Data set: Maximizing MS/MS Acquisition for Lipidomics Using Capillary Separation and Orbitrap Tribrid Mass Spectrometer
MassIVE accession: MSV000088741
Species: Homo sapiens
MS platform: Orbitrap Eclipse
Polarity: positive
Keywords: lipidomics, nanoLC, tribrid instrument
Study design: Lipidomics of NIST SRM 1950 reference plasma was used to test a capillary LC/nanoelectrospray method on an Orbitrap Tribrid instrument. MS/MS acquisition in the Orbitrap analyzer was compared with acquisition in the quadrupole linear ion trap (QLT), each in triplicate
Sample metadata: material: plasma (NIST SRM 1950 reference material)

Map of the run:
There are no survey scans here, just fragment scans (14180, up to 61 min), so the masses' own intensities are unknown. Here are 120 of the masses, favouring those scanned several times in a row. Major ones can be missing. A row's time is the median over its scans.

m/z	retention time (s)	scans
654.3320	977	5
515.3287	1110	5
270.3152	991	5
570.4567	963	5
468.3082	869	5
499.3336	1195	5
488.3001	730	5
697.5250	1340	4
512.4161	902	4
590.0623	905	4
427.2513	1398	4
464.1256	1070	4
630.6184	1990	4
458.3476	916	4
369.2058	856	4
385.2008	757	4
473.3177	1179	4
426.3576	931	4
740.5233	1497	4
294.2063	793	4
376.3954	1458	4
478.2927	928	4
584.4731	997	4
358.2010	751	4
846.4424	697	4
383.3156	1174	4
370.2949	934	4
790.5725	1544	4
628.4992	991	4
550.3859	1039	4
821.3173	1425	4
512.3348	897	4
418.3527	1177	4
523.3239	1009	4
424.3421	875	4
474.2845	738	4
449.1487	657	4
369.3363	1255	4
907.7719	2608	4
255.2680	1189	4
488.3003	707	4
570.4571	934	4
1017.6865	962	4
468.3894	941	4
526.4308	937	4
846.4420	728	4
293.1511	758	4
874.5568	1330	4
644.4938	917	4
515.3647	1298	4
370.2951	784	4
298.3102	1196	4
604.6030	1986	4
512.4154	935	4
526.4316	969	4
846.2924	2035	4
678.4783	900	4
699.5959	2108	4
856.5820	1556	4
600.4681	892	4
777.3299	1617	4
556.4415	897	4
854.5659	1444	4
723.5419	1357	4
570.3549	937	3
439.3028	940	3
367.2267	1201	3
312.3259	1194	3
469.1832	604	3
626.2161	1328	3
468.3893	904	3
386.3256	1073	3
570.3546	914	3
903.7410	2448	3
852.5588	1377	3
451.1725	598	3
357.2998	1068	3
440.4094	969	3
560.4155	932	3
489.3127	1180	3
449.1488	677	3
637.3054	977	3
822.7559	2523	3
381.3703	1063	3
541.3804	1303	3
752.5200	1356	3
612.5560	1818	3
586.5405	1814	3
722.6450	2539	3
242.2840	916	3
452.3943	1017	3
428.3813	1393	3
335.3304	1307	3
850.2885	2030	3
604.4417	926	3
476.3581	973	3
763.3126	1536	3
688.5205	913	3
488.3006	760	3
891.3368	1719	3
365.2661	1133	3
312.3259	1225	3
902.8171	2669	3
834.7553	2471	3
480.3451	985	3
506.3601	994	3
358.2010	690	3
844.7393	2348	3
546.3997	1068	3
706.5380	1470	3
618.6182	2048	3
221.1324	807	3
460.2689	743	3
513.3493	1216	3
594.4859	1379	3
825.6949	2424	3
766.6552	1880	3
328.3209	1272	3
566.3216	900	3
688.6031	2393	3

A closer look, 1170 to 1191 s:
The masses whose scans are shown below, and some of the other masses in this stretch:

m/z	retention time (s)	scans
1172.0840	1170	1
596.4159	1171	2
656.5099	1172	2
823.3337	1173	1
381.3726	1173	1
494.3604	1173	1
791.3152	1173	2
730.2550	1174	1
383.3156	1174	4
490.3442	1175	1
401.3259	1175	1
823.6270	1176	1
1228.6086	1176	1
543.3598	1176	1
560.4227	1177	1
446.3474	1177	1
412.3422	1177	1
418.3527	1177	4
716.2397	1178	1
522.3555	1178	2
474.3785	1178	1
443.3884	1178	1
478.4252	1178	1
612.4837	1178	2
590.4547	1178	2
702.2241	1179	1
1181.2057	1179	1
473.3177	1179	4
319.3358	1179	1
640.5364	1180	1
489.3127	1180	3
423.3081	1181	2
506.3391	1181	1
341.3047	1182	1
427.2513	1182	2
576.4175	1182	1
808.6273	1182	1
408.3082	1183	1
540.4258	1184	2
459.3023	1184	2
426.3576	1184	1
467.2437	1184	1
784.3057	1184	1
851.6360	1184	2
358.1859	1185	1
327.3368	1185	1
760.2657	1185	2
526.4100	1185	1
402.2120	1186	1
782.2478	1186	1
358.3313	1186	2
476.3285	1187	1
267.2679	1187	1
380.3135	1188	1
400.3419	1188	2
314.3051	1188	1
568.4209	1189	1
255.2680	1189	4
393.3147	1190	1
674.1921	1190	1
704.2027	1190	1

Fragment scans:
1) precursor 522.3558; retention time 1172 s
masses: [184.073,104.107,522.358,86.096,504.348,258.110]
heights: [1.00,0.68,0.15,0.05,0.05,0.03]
LPC 18:1, C26H52NO7P, [M+H]+; lysophosphatidylcholine by its class-specific fragments.
Peak formulas, by exact mass: m/z 522.358 precursor | m/z 184.073 C5H15NO4P+ | m/z 104.107 C5H14NO+ | m/z 86.096 C5H12N+

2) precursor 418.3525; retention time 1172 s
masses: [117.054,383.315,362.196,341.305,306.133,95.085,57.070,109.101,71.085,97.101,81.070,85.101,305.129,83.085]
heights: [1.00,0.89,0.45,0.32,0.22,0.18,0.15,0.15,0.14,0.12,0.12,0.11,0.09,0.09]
Best ion formula, uncertain: C23H48NO5+.
Peak formulas, by exact mass: m/z 383.315 C23H43O4+ | m/z 341.305 C21H41O3+ | m/z 117.054 C5H9O3+ | m/z 109.101 C8H13+ | m/z 97.101 C7H13+ | m/z 95.085 C7H11+ | m/z 85.101 C6H13+ | m/z 83.085 C6H11+ | m/z 81.070 C6H9+ | m/z 71.085 C5H11+ | m/z 57.070 C4H9+

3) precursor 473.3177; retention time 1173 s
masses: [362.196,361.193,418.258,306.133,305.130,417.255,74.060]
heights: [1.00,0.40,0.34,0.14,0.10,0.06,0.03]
Best ion formula, uncertain: C29H46O3P+. This scan alone may not settle the call. Much of the strong signal is not assigned to this ion.

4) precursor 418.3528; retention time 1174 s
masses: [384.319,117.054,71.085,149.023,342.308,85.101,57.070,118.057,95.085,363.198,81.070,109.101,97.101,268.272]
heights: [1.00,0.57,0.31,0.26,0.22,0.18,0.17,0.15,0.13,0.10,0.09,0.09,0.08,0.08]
Best ion formula, uncertain: C23H48NO5+. This scan alone may not settle the call.

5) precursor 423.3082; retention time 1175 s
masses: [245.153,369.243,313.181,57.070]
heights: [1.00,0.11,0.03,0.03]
The ion is C23H44NaO5+. This ion alone may not settle the call. Much of the strong signal is not assigned to this ion.

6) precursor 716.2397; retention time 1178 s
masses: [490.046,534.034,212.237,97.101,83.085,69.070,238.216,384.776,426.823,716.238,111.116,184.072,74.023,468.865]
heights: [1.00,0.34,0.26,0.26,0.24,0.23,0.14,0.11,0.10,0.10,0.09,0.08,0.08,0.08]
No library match. Ranked ion formulas (unconfirmed): C31H42NO18+, score 0.83. Under C31H42NO18+: fragment formulas: 534.034 C18H16NO18+, 490.046 C17H16NO16+, 238.216 C15H28NO+, 212.237 C14H30N+, 111.116 C8H15+, 97.101 C7H13+, 83.085 C6H11+, 69.070 C5H9+.

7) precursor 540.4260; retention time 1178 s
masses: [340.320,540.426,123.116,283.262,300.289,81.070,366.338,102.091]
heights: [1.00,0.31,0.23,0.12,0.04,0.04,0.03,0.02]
The ion is C31H58NO6+. Class: Fatty Acyls.
Peak formulas, by exact mass: m/z 540.426 precursor | m/z 340.320 C21H42NO2+ | m/z 300.289 C18H38NO2+ | m/z 283.262 C18H35O2+ | m/z 123.116 C9H15+

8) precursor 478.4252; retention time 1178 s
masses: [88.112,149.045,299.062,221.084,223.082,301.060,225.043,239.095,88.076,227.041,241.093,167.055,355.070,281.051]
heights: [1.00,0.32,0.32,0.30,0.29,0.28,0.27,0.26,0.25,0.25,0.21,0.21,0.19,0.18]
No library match. Formula: undetermined. Fragments with one fitting formula: 88.112 C5H14N+, 88.076 C4H10NO+.

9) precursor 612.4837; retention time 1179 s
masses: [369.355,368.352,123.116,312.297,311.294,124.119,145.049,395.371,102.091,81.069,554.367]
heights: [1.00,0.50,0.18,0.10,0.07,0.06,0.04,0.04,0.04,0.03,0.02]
Best ion formula, uncertain: C35H66NO7+.

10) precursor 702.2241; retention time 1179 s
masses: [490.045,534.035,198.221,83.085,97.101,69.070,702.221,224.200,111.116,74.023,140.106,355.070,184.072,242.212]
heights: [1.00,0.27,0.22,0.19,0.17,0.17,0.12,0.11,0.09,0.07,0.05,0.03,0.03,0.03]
Formula only (level 4): ion C30H40NO18+; adduct uncertain.
Peak formulas, by exact mass: m/z 702.221 precursor | m/z 534.035 C18H16NO18+ | m/z 490.045 C17H16NO16+ | m/z 224.200 C14H26NO+ | m/z 198.221 C13H28N+ | m/z 111.116 C8H15+ | m/z 97.101 C7H13+ | m/z 83.085 C6H11+ | m/z 69.070 C5H9+

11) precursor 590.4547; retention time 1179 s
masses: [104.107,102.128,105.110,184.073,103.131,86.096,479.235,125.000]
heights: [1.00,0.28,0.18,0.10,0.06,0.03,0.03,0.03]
Likely the lipid LPC O-24:2 (C32H64NO6P, [M+H]+).
Peak formulas, by exact mass: m/z 184.073 C5H15NO4P+ | m/z 104.107 C5H14NO+ | m/z 102.128 C6H16N+

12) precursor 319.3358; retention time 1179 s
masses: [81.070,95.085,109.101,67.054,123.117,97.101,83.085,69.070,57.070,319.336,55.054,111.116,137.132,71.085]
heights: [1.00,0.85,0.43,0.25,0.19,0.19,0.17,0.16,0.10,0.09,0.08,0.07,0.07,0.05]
The ion is C23H43+.
Peak formulas, by exact mass: m/z 319.336 precursor | m/z 137.132 C10H17+ | m/z 123.117 C9H15+ | m/z 111.116 C8H15+ | m/z 109.101 C8H13+ | m/z 97.101 C7H13+ | m/z 95.085 C7H11+ | m/z 83.085 C6H11+ | m/z 81.070 C6H9+ | m/z 71.085 C5H11+ | m/z 69.070 C5H9+ | m/z 67.054 C5H7+ | m/z 57.070 C4H9+ | m/z 55.054 C4H7+

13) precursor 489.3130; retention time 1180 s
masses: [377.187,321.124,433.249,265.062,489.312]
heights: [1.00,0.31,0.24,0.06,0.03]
Likely formula C29H45O4P ([M+H]+, ion C29H46O4P+).
Ranked candidates for C29H45O4P [M+H]+: bis(2,4-ditert-butylphenyl) methyl phosphate, COP(=O)(Oc1ccc(C(C)(C)C)cc1C(C)(C)C)Oc1ccc(C(C)(C)C)cc1C(C)(C)C: 20% | something else: 80%
Peak formulas, by exact mass: m/z 489.312 precursor | m/z 433.249 C25H38O4P+ | m/z 377.187 C21H30O4P+ | m/z 321.124 C17H22O4P+ | m/z 265.062 C13H14O4P+

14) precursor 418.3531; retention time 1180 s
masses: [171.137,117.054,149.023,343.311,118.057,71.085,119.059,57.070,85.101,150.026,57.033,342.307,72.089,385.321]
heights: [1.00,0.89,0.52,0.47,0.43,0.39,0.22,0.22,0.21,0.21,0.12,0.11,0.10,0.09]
Best ion formula, uncertain: C23H48NO5+.
Peak formulas, by exact mass: m/z 171.137 C10H19O2+ | m/z 117.054 C5H9O3+ | m/z 85.101 C6H13+ | m/z 71.085 C5H11+ | m/z 57.070 C4H9+ | m/z 57.033 C3H5O+

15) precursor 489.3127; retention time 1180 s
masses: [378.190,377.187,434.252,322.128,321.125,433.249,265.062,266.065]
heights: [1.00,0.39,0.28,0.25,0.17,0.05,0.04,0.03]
The ion is C29H46O4P+. This scan alone may not settle the call. Much of the strong signal is not assigned to this ion.

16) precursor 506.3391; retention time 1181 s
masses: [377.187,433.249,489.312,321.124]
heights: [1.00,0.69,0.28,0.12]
Appears at about the same time as scan 13, and the two masses fit one molecule, C29H45O4P, as [M+H]+ there and [M+NH4]+ here. [M+NH4]+ of C29H45O4P; best candidate, uncertain: bis(2,4-ditert-butylphenyl) methyl phosphate, COP(=O)(Oc1ccc(C(C)(C)C)cc1C(C)(C)C)Oc1ccc(C(C)(C)C)cc1C(C)(C)C.
Ranked candidates for C29H45O4P [M+NH4]+: bis(2,4-ditert-butylphenyl) methyl phosphate, COP(=O)(Oc1ccc(C(C)(C)C)cc1C(C)(C)C)Oc1ccc(C(C)(C)C)cc1C(C)(C)C: 64% | something else: 36%
Peak formulas, by exact mass: m/z 489.312 C29H46O4P+ | m/z 433.249 C25H38O4P+ | m/z 377.187 C21H30O4P+ | m/z 321.124 C17H22O4P+

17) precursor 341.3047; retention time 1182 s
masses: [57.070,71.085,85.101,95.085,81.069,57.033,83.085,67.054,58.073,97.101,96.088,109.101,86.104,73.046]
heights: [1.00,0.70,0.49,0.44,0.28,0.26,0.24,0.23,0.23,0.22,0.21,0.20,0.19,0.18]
The ion is C21H41O3+. Class: Glycerolipids. May be an in-source fragment.
Peak formulas, by exact mass: m/z 109.101 C8H13+ | m/z 97.101 C7H13+ | m/z 95.085 C7H11+ | m/z 85.101 C6H13+ | m/z 83.085 C6H11+ | m/z 81.069 C6H9+ | m/z 71.085 C5H11+ | m/z 67.054 C5H7+ | m/z 57.070 C4H9+ | m/z 57.033 C3H5O+

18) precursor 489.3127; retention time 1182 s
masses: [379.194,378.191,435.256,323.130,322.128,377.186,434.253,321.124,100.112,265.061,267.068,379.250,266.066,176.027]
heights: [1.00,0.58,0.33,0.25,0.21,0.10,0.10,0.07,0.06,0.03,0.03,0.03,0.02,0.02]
Appears at about the same time as scan 16, and together they fit one molecule, C29H45O4P, as [M+NH4]+ there and [M+H]+ here. The ion is then C29H46O4P+.

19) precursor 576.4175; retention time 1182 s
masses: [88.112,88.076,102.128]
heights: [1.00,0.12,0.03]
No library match. Formula: undetermined. Fragments with one fitting formula: 88.112 C5H14N+, 88.076 C4H10NO+.

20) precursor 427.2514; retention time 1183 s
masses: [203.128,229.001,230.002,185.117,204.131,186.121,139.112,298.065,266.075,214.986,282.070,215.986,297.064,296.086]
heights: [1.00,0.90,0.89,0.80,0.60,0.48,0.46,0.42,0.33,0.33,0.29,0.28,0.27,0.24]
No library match. Formula: undetermined. Fragments with one fitting formula: 139.112 C9H15O+.

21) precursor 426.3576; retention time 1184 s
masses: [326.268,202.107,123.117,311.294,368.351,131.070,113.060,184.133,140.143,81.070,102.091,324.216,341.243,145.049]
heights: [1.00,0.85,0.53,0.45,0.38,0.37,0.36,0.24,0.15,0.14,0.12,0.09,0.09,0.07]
Best ion formula, uncertain: C25H48NO4+.
Peak formulas, by exact mass: m/z 368.351 C23H46NO2+ | m/z 326.268 C19H36NO3+ | m/z 311.294 C20H39O2+ | m/z 202.107 C9H16NO4+ | m/z 184.133 C10H18NO2+ | m/z 145.049 C6H9O4+ | m/z 140.143 C9H18N+ | m/z 131.070 C6H11O3+ | m/z 123.117 C9H15+ | m/z 113.060 C6H9O2+ | m/z 102.091 C5H12NO+ | m/z 81.070 C6H9+

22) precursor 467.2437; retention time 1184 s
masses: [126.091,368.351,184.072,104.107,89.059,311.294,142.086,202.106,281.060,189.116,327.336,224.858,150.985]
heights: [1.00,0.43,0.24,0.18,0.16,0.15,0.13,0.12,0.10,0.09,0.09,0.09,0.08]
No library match. Formula: undetermined. Fragments with one fitting formula: 142.086 C7H12NO2+, 126.091 C7H12NO+, 104.107 C5H14NO+, 89.059 C4H9O2+. Commonly read as 104.107 (choline), 89.059 (polyethylene glycol unit), though other structures fit.

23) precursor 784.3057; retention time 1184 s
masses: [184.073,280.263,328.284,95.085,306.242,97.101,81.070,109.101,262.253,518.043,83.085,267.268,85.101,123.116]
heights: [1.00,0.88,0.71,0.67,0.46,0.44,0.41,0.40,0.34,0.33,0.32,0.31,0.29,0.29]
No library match. Formula: undetermined. Fragments with one fitting formula: 123.116 C9H15+, 109.101 C8H13+, 97.101 C7H13+, 95.085 C7H11+, 85.101 C6H13+, 83.085 C6H11+, 81.070 C6H9+.

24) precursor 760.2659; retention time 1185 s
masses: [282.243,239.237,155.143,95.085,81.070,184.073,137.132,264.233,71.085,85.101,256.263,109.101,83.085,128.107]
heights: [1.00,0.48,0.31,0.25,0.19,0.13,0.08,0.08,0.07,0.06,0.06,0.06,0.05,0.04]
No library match. Formula: undetermined. Fragments with one fitting formula: 155.143 C10H19O+, 137.132 C10H17+, 109.101 C8H13+, 95.085 C7H11+, 85.101 C6H13+, 83.085 C6H11+, 81.070 C6H9+, 71.085 C5H11+.

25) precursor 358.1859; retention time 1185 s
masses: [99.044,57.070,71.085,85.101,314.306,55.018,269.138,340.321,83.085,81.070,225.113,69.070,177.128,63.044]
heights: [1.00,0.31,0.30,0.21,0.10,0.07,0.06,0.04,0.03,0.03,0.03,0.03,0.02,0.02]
Best ion formula, uncertain: C17H28NO7+.
Peak formulas, by exact mass: m/z 269.138 C14H21O5+ | m/z 99.044 C5H7O2+ | m/z 85.101 C6H13+ | m/z 71.085 C5H11+ | m/z 57.070 C4H9+ | m/z 55.018 C3H3O+

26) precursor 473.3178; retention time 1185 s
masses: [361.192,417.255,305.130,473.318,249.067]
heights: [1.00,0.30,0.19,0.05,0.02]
Best ion formula, uncertain: C29H46O3P+. Class: Benzene and substituted derivatives.
Peak formulas, by exact mass: m/z 473.318 precursor | m/z 417.255 C25H38O3P+ | m/z 361.192 C21H30O3P+ | m/z 305.130 C17H22O3P+

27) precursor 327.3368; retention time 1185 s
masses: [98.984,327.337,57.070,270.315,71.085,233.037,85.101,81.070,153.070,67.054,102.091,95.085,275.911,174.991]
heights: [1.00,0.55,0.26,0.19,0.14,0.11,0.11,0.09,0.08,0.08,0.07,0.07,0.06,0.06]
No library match. Formula: undetermined. Fragments with one fitting formula: 102.091 C5H12NO+, 95.085 C7H11+, 85.101 C6H13+, 81.070 C6H9+, 71.085 C5H11+, 67.054 C5H7+, 57.070 C4H9+.

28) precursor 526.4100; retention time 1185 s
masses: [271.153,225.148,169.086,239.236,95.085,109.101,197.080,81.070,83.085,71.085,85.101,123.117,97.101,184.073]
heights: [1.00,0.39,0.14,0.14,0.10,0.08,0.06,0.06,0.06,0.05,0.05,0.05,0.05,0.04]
The ion is C30H56NO6+.
Peak formulas, by exact mass: m/z 271.153 C14H23O5+ | m/z 239.236 C16H31O+ | m/z 225.148 C13H21O3+ | m/z 197.080 C10H13O4+ | m/z 169.086 C9H13O3+ | m/z 123.117 C9H15+ | m/z 109.101 C8H13+ | m/z 97.101 C7H13+ | m/z 95.085 C7H11+ | m/z 85.101 C6H13+ | m/z 83.085 C6H11+ | m/z 81.070 C6H9+ | m/z 71.085 C5H11+

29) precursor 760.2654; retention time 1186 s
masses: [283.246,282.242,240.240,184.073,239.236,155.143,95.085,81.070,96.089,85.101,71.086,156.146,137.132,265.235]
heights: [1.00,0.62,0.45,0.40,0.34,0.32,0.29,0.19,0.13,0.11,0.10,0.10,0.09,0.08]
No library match. Formula: undetermined. Fragments with one fitting formula: 155.143 C10H19O+, 137.132 C10H17+, 95.085 C7H11+, 85.101 C6H13+, 81.070 C6H9+, 71.086 C5H11+.

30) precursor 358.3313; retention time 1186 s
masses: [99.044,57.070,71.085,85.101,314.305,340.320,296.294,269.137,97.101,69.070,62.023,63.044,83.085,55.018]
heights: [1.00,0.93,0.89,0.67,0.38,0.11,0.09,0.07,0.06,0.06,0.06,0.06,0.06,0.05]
Likely formula C21H43NO3 ([M+H]+, ion C21H44NO3+).
Peak formulas, by exact mass: m/z 340.320 C21H42NO2+ | m/z 314.305 C19H40NO2+ | m/z 296.294 C19H38NO+ | m/z 99.044 C5H7O2+ | m/z 97.101 C7H13+ | m/z 85.101 C6H13+ | m/z 83.085 C6H11+ | m/z 71.085 C5H11+ | m/z 69.070 C5H9+ | m/z 63.044 C2H7O2+ | m/z 62.023 CH4NO2+ | m/z 57.070 C4H9+ | m/z 55.018 C3H3O+

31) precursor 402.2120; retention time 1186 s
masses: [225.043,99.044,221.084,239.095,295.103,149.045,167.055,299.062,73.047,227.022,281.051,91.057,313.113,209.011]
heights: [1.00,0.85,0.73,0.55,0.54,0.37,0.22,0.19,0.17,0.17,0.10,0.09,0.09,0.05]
Likely siloxane background ion.

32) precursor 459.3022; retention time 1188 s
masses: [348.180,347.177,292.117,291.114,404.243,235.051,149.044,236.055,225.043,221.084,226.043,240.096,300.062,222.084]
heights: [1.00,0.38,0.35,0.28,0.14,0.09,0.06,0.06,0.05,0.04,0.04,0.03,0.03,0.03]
Best ion formula, uncertain: C28H44O3P+. This scan alone may not settle the call. Much of the strong signal is not assigned to this ion.

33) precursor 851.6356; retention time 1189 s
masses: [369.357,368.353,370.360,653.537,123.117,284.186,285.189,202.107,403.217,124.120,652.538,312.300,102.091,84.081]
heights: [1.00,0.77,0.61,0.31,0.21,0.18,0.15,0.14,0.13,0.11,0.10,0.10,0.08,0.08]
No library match. Formula: undetermined. Fragments with one fitting formula: 123.117 C9H15+, 102.091 C5H12NO+, 84.081 C5H10N+.

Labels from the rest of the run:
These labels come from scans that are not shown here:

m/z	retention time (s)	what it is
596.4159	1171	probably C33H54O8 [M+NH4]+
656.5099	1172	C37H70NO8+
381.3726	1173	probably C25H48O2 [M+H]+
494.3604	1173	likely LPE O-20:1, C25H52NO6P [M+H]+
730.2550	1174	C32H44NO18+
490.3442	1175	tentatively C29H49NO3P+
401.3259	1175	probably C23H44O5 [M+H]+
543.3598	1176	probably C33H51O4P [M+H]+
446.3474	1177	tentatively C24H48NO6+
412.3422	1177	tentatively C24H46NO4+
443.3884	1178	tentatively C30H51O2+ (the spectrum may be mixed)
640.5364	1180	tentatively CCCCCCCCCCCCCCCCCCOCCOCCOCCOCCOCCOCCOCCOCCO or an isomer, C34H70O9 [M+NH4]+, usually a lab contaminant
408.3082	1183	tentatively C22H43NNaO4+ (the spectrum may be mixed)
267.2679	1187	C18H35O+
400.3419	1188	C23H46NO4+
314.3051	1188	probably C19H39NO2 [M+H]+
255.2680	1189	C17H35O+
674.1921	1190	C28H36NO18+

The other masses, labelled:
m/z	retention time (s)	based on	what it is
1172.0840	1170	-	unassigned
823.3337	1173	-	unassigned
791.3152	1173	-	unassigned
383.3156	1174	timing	probably [M+H-H2O]+ of the molecule that gives 401.3259 (C23H44O5)
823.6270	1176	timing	probably [2M+Na]+ of the molecule that gives 401.3259 (C23H44O5)
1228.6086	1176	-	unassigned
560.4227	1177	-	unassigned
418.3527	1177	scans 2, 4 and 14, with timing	probably [M+NH4]+ of the molecule that gives 401.3259 (C23H44O5)
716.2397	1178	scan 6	unassigned
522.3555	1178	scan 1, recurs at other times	LPC 18:1, C26H52NO7P [M+H]+ (perhaps background, or a peak's tail)
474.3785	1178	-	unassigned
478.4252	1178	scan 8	unassigned
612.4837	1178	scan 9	tentatively C35H66NO7+
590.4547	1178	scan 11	likely LPC O-24:2, C32H64NO6P [M+H]+
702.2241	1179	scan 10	C30H40NO18+
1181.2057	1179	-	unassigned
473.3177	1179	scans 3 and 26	tentatively C29H46O3P+ (the spectrum may be mixed)
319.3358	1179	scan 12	C23H43+
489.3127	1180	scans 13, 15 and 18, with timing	probably [M+H]+ of the molecule that gives 506.3391 (tentatively bis(2,4-ditert-butylphenyl) methyl phosphate), usually a lab contaminant
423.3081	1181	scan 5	probably C23H44NaO5+ (the spectrum may be mixed)
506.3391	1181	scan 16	tentatively bis(2,4-ditert-butylphenyl) methyl phosphate, C29H45O4P [M+NH4]+, usually a lab contaminant
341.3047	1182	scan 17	C21H41O3+
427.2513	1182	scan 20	unassigned
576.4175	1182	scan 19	unassigned
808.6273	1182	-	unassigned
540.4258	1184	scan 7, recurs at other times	C31H58NO6+ (perhaps background, or a peak's tail)
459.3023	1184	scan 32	tentatively C28H44O3P+ (the spectrum may be mixed)
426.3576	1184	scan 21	tentatively C25H48NO4+
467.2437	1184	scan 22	unassigned
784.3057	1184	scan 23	unassigned
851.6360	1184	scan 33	unassigned
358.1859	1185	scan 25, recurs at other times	tentatively C17H28NO7+ (perhaps background, or a peak's tail)
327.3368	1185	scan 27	unassigned
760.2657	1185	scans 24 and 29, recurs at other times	unassigned (perhaps background, or a peak's tail)
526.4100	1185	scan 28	C30H56NO6+
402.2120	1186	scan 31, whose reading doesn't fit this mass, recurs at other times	unassigned (perhaps background, or a peak's tail)
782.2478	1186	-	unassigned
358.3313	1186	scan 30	probably C21H43NO3 [M+H]+
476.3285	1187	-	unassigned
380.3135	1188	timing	probably [M+Na]+ of the molecule that gives 358.3313 (C21H43NO3)
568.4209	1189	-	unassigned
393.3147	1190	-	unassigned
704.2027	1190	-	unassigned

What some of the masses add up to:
- At 1175 s, 4 masses probably come from one molecule, C23H44O5: 401.3259 [M+H]+, 418.3527 [M+NH4]+, 383.3156 [M+H-H2O]+ and 823.6270 [2M+Na]+.
- At 1181 s, 2 masses probably come from one molecule, tentatively bis(2,4-ditert-butylphenyl) methyl phosphate (C29H45O4P), usually a lab contaminant: 506.3391 [M+NH4]+ and 489.3127 [M+H]+.
- At 1186 s, 2 masses probably come from one molecule, C21H43NO3: 358.3313 [M+H]+ and 380.3135 [M+Na]+.